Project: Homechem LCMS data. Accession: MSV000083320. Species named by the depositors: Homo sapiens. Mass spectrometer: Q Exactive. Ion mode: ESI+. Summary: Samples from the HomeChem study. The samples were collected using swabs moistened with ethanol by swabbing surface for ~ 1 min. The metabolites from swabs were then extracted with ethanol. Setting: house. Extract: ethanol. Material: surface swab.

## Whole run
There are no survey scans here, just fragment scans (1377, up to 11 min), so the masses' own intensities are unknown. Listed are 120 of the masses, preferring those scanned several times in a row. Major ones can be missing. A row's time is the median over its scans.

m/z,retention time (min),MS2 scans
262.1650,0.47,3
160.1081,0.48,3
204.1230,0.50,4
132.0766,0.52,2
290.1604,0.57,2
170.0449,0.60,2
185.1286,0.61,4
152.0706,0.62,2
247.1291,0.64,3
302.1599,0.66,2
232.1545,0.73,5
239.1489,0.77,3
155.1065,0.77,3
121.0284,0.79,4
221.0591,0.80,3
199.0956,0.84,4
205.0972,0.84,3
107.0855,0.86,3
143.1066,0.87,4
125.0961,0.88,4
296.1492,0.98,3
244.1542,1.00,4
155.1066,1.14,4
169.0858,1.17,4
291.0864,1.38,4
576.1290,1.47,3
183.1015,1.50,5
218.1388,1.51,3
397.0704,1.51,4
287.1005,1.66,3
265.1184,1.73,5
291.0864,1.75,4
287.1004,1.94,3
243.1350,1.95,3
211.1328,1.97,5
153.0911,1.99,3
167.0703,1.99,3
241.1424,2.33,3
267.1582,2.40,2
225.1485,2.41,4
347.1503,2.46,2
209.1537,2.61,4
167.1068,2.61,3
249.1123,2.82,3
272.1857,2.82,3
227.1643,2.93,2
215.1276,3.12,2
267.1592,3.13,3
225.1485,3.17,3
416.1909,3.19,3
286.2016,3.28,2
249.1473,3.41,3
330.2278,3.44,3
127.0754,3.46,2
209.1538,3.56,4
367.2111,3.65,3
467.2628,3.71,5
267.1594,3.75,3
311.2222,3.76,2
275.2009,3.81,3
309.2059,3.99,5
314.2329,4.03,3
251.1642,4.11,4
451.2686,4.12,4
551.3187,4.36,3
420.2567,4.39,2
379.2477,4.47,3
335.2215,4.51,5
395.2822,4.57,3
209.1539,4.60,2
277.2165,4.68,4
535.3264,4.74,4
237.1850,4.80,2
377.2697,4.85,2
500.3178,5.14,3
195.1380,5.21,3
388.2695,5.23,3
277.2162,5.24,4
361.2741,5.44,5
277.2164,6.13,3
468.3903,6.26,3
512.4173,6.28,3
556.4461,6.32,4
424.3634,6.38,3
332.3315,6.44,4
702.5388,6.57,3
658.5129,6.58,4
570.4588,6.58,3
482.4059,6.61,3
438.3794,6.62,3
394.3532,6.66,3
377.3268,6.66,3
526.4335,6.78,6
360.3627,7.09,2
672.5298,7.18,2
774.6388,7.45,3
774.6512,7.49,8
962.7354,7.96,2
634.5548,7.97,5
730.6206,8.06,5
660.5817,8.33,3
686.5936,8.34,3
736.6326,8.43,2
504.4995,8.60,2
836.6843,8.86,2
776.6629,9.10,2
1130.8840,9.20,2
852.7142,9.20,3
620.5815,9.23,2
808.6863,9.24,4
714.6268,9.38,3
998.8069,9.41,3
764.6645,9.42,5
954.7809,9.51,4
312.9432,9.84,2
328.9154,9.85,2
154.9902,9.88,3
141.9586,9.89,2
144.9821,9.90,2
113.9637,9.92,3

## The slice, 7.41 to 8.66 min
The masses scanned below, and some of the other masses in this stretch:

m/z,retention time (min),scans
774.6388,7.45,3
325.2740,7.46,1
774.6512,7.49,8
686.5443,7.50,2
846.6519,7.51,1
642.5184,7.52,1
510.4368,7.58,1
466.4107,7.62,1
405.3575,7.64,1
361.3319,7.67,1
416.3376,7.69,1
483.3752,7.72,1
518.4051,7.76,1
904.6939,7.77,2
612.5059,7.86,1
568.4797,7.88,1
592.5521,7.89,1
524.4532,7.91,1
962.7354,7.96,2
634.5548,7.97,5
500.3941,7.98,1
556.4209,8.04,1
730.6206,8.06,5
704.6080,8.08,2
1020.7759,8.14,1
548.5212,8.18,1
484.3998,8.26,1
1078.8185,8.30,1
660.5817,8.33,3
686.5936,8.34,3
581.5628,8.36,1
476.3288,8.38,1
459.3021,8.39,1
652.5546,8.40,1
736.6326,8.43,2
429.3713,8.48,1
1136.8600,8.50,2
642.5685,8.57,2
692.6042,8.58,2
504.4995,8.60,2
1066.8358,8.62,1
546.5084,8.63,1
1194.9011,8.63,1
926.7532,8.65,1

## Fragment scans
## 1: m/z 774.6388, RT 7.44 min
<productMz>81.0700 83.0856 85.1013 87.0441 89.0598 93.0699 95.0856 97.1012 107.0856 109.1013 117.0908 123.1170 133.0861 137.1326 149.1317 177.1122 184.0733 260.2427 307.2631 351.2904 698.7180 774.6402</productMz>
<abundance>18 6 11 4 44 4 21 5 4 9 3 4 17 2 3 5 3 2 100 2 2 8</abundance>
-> By mass alone: 133.0861 C6H13O3+, 109.1013 C8H13+, 95.0856 C7H11+, 89.0598 C4H9O2+, 85.1013 C6H13+, 83.0856 C6H11+, 81.0700 C6H9+. Possible markers: 133.0861 (polyethylene glycol unit), 89.0598 (polyethylene glycol unit).

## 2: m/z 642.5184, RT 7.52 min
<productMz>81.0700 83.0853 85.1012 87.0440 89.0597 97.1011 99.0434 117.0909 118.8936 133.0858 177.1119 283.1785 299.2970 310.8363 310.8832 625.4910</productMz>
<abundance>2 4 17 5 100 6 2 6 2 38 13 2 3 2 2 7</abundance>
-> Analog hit: Polidocanol | CCCCCCCCCCCCOCCOCCOCCOCCOCCOCCOCCOCCOCCO | [M+NH4]+ | delta +42.0470 | +C3H6. That gives C33H68O10 ([M+NH4]+). The link is tentative.
Peak formulas, by exact mass: 83.0853 C6H11+; 85.1012 C6H13+; 87.0440 C4H7O2+; 89.0597 C4H9O2+; 97.1011 C7H13+; 117.0909 C6H13O2+; 133.0858 C6H13O3+; 177.1119 C8H17O4+; 625.4910 C33H69O10+

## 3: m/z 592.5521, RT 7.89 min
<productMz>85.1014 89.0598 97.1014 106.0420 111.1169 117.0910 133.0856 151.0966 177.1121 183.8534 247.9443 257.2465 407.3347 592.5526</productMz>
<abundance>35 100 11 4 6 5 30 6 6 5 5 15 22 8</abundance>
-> Likely formula C34H70O6 ([M+NH4]+, ion C34H74NO6+).
Possible structures for C34H70O6 [M+NH4]+ (probability): 0.29 CCCCCCCCCCCCOCCOCCOCCOCCOCCOCCCCCCCCCCCC; 0.71 other
Peak formulas, by exact mass: 85.1014 C6H13+; 97.1014 C7H13+; 111.1169 C8H15+; 117.0910 C6H13O2+; 151.0966 C6H15O4+; 592.5526 C34H74NO6+ (precursor)

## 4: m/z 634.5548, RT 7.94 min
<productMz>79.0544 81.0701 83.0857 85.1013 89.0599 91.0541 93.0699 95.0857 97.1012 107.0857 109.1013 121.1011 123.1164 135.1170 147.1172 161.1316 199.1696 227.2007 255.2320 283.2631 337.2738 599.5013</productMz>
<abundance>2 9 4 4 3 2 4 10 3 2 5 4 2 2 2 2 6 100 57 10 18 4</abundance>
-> By mass alone: 109.1013 C8H13+, 95.0857 C7H11+, 81.0701 C6H9+.

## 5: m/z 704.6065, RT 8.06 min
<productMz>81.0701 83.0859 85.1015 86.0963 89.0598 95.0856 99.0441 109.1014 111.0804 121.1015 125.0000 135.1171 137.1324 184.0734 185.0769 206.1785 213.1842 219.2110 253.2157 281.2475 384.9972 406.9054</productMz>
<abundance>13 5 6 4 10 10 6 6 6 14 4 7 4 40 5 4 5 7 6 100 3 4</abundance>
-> By mass alone: 135.1171 C10H15+, 121.1015 C9H13+, 111.0804 C7H11O+, 109.1014 C8H13+, 99.0441 C5H7O2+, 95.0856 C7H11+, 89.0598 C4H9O2+, 85.1015 C6H13+, 81.0701 C6H9+.

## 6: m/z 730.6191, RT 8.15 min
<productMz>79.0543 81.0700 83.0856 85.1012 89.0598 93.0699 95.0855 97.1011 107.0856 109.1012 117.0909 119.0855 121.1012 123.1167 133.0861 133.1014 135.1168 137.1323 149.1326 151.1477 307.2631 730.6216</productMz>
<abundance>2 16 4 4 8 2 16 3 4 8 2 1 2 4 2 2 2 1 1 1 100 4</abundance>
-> Level 4: C42H84NO8+.
Peak formulas, by exact mass: 81.0700 C6H9+; 95.0855 C7H11+; 109.1012 C8H13+; 307.2631 C20H35O2+; 730.6216 C42H84NO8+ (precursor)

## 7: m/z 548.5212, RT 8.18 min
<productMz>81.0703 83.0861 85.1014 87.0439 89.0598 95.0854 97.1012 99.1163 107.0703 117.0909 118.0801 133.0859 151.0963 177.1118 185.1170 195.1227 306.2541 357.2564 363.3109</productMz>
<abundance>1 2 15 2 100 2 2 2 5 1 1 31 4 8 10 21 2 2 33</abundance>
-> By mass alone: 133.0859 C6H13O3+, 89.0598 C4H9O2+, 85.1014 C6H13+. Possible markers: 133.0859 (polyethylene glycol unit), 89.0598 (polyethylene glycol unit).

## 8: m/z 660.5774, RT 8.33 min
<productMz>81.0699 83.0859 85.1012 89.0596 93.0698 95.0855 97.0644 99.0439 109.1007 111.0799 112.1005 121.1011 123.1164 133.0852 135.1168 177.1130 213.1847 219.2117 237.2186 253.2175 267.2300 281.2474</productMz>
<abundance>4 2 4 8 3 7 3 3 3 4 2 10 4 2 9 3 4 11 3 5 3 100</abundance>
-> Ion formula probably C38H78NO7+. This spectrum alone may not be enough to confirm it.
Peak formulas, by exact mass: 85.1012 C6H13+; 95.0855 C7H11+; 121.1011 C9H13+; 135.1168 C10H15+; 219.2117 C16H27+; 281.2474 C18H33O2+

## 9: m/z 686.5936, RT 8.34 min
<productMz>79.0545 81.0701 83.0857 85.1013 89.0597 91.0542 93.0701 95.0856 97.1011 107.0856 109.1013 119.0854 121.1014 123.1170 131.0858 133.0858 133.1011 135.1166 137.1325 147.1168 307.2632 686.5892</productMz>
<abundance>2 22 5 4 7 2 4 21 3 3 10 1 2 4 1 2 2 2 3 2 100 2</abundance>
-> The ion is best explained as C40H80NO7+.
Peak formulas, by exact mass: 81.0701 C6H9+; 83.0857 C6H11+; 93.0701 C7H9+; 95.0856 C7H11+; 109.1013 C8H13+; 307.2632 C20H35O2+; 686.5892 C40H80NO7+ (precursor)

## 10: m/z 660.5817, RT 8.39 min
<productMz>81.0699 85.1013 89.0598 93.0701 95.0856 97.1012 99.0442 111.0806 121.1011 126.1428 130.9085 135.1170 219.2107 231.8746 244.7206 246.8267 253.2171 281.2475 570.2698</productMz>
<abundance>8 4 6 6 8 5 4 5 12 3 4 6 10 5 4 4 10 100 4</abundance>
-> By mass alone: 135.1170 C10H15+, 121.1011 C9H13+, 111.0806 C7H11O+, 97.1012 C7H13+, 95.0856 C7H11+, 93.0701 C7H9+, 89.0598 C4H9O2+, 81.0699 C6H9+.

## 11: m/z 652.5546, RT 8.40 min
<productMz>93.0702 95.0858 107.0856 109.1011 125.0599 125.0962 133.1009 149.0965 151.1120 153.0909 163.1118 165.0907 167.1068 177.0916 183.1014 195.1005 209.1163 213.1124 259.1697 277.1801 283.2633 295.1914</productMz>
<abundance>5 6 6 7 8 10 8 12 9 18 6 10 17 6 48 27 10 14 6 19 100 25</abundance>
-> By mass alone: 163.1118 C11H15O+, 151.1120 C10H15O+, 149.0965 C10H13O+, 133.1009 C10H13+, 125.0962 C8H13O+, 125.0599 C7H9O2+, 109.1011 C8H13+, 107.0856 C8H11+, 95.0858 C7H11+, 93.0702 C7H9+.

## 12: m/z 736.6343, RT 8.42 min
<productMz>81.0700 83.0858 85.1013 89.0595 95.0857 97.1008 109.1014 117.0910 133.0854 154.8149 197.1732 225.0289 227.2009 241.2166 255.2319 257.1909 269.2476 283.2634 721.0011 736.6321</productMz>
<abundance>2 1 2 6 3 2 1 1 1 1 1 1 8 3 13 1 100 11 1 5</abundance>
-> Ion formula probably C41H86NO9+.
Possible structures for C41H82O9 [M+NH4]+ (probability): 0.16 CCCCCCCCCCCCCOCCOCCOCCOCCOCCOCCOCCOC(=O)CCCCCCCCCCCCC (in silico); 0.84 other
Peak formulas, by exact mass: 227.2009 C14H27O2+; 255.2319 C16H31O2+; 269.2476 C17H33O2+; 283.2634 C18H35O2+; 736.6321 C41H86NO9+ (precursor)

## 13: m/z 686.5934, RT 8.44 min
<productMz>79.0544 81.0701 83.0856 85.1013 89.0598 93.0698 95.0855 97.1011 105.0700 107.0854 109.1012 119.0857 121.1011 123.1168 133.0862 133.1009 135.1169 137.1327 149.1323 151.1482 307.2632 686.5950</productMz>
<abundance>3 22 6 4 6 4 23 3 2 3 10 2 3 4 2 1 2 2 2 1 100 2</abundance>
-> Formula only (level 4): ion C40H80NO7+; adduct uncertain.
Peak formulas, by exact mass: 81.0701 C6H9+; 83.0856 C6H11+; 95.0855 C7H11+; 109.1012 C8H13+; 123.1168 C9H15+; 307.2632 C20H35O2+; 686.5950 C40H80NO7+ (precursor)

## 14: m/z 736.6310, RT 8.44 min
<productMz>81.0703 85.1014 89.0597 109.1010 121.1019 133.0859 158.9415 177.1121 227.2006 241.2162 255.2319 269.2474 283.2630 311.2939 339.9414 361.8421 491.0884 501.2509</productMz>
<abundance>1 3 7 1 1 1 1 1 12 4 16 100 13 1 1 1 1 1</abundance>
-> Ion formula probably C41H86NO9+.
Possible structures for C41H82O9 [M+NH4]+ (probability): 0.16 CCCCCCCCCCCCCOCCOCCOCCOCCOCCOCCOCCOC(=O)CCCCCCCCCCCCC (in silico); 0.84 other
Peak formulas, by exact mass: 227.2006 C14H27O2+; 241.2162 C15H29O2+; 255.2319 C16H31O2+; 269.2474 C17H33O2+; 283.2630 C18H35O2+

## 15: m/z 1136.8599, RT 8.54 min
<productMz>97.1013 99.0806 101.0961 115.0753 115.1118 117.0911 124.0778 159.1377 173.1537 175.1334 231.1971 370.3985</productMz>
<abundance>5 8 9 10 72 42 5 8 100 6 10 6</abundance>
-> By mass alone: 173.1537 C10H21O2+, 159.1377 C9H19O2+, 117.0911 C6H13O2+, 115.1118 C7H15O+, 115.0753 C6H11O2+, 101.0961 C6H13O+, 99.0806 C6H11O+, 97.1013 C7H13+.

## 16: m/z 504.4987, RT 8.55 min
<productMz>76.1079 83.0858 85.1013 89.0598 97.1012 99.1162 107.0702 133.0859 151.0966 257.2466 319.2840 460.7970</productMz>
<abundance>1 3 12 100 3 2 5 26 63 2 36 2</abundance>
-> Likely formula C30H62O4 ([M+NH4]+, ion C30H66NO4+).
Possible structures for C30H62O4 [M+NH4]+ (probability): 0.45 2-[2-(2-tetracosoxyethoxy)ethoxy]ethanol, CCCCCCCCCCCCCCCCCCCCCCCCOCCOCCOCCO; 0.17 1-[2-[2-(2-dodecoxyethoxy)ethoxy]ethoxy]dodecane, CCCCCCCCCCCCOCCOCCOCCOCCCCCCCCCCCC; 0.38 other
Peak formulas, by exact mass: 85.1013 C6H13+; 107.0702 C4H11O3+; 151.0966 C6H15O4+; 319.2840 C18H39O4+

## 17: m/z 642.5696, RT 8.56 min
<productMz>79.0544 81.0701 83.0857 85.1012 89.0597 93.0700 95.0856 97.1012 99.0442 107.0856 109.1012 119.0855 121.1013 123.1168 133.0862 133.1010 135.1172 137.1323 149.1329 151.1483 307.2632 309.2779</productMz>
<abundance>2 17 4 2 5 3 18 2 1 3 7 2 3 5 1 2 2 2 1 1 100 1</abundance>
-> By mass alone: 109.1012 C8H13+, 95.0856 C7H11+, 81.0701 C6H9+.

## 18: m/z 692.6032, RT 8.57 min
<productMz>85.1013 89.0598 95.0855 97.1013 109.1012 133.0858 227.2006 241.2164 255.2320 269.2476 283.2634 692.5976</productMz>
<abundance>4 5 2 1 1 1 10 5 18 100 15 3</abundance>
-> The ion is best explained as C39H82NO8+.
Peak formulas, by exact mass: 85.1013 C6H13+; 227.2006 C14H27O2+; 241.2164 C15H29O2+; 255.2320 C16H31O2+; 269.2476 C17H33O2+; 283.2634 C18H35O2+; 692.5976 C39H82NO8+ (precursor)

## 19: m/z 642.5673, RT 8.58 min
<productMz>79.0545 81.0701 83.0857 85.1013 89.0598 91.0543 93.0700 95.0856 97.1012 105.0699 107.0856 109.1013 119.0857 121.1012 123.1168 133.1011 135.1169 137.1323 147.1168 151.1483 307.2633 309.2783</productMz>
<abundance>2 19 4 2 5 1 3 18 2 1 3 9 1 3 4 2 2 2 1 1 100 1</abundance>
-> Best formula C38H72O6 as [M+NH4]+; not identified further.
Peak formulas, by exact mass: 81.0701 C6H9+; 95.0856 C7H11+; 109.1013 C8H13+; 307.2633 C20H35O2+

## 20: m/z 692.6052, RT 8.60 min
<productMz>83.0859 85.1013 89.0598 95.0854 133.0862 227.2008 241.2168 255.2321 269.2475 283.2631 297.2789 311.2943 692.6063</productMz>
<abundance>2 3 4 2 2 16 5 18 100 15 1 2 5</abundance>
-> Tentative formulas, best first: C39H82NO8+ 0.73. If C39H82NO8+: fragments: 283.2631 C18H35O2+, 269.2475 C17H33O2+, 255.2321 C16H31O2+, 241.2168 C15H29O2+, 227.2008 C14H27O2+.

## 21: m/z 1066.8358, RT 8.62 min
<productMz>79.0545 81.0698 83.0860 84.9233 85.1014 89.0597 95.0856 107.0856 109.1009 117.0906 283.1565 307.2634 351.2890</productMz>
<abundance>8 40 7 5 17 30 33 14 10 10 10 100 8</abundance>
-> By mass alone: 109.1009 C8H13+, 107.0856 C8H11+, 95.0856 C7H11+, 89.0597 C4H9O2+, 85.1014 C6H13+, 83.0860 C6H11+, 81.0698 C6H9+, 79.0545 C6H7+. Possible markers: 89.0597 (polyethylene glycol unit).

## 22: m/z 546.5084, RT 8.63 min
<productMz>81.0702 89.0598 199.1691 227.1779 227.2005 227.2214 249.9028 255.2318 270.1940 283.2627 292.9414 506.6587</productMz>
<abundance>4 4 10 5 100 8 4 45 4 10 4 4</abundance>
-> Likely formula C32H64O5 ([M+NH4]+, ion C32H68NO5+). Class: Fatty Acyls.
Possible structures for C32H64O5 [M+NH4]+ (probability): 0.11 2-[2-(2-tetradecoxyethoxy)ethoxy]ethyl dodecanoate, CCCCCCCCCCCCCCOCCOCCOCCOC(=O)CCCCCCCCCCC; 0.08 CCCCCCCCCCCCCC(=O)OCCOCCOCCOCCCCCCCCCCCC (in silico); 0.04 CCCCCCCCCCCCCCCCCCCCCCCCCC(=O)OCCOCCOCCO (in silico); 0.77 other
Peak formulas, by exact mass: 199.1691 C12H23O2+; 227.2005 C14H27O2+; 255.2318 C16H31O2+; 283.2627 C18H35O2+

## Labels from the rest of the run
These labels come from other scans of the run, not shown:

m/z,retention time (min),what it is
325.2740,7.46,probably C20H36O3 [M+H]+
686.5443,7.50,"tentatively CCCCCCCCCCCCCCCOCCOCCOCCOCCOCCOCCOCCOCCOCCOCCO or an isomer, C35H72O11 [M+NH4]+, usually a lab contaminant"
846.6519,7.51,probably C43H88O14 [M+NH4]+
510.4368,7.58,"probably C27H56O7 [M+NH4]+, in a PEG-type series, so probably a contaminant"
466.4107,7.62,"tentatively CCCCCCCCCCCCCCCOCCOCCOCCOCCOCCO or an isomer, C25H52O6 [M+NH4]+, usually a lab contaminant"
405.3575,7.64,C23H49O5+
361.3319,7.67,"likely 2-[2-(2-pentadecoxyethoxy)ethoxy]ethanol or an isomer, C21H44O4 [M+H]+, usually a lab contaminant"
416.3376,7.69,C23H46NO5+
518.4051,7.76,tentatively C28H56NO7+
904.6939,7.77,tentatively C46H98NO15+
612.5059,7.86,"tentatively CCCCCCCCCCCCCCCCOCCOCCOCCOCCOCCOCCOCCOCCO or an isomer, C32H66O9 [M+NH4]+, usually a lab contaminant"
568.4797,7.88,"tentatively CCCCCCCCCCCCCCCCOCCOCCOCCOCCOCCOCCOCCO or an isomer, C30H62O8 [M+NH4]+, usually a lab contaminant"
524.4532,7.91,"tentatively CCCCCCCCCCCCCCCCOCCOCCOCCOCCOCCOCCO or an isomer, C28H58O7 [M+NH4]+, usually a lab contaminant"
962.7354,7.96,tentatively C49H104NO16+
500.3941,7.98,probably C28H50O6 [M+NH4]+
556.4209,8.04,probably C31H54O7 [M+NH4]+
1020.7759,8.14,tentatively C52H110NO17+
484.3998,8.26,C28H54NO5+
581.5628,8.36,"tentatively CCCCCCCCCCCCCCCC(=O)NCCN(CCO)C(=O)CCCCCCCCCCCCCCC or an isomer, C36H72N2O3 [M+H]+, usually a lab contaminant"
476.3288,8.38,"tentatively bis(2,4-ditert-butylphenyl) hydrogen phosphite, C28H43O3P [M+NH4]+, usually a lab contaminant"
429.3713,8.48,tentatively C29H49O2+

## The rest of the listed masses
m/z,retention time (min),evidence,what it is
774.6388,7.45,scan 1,unknown
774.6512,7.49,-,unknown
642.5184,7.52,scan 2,"probably C33H68O10 [M+NH4]+, in a PEG-type series, so probably a contaminant"
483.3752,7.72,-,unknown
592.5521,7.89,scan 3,probably C34H70O6 [M+NH4]+
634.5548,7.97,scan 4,unknown
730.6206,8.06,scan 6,C42H84NO8+
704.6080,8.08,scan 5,unknown
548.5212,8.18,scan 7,unknown
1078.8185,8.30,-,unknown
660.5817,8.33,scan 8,tentatively C38H78NO7+
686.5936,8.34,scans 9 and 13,C40H80NO7+
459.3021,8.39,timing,"probably [M+H]+ of the molecule that gives 476.3288 (C28H43O3P), usually a lab contaminant"
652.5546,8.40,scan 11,unknown
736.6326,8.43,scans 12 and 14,tentatively C41H86NO9+
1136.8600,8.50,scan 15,unknown
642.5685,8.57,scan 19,probably C38H72O6 [M+NH4]+
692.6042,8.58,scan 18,C39H82NO8+
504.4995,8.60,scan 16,probably C30H62O4 [M+NH4]+
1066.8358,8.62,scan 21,unknown
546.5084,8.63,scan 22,probably C32H64O5 [M+NH4]+
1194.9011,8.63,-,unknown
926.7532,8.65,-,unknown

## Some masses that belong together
- At 8.38 min, 2 masses probably come from one molecule, tentatively bis(2,4-ditert-butylphenyl) hydrogen phosphite (C28H43O3P), usually a lab contaminant: 476.3288 [M+NH4]+ and 459.3021 [M+H]+.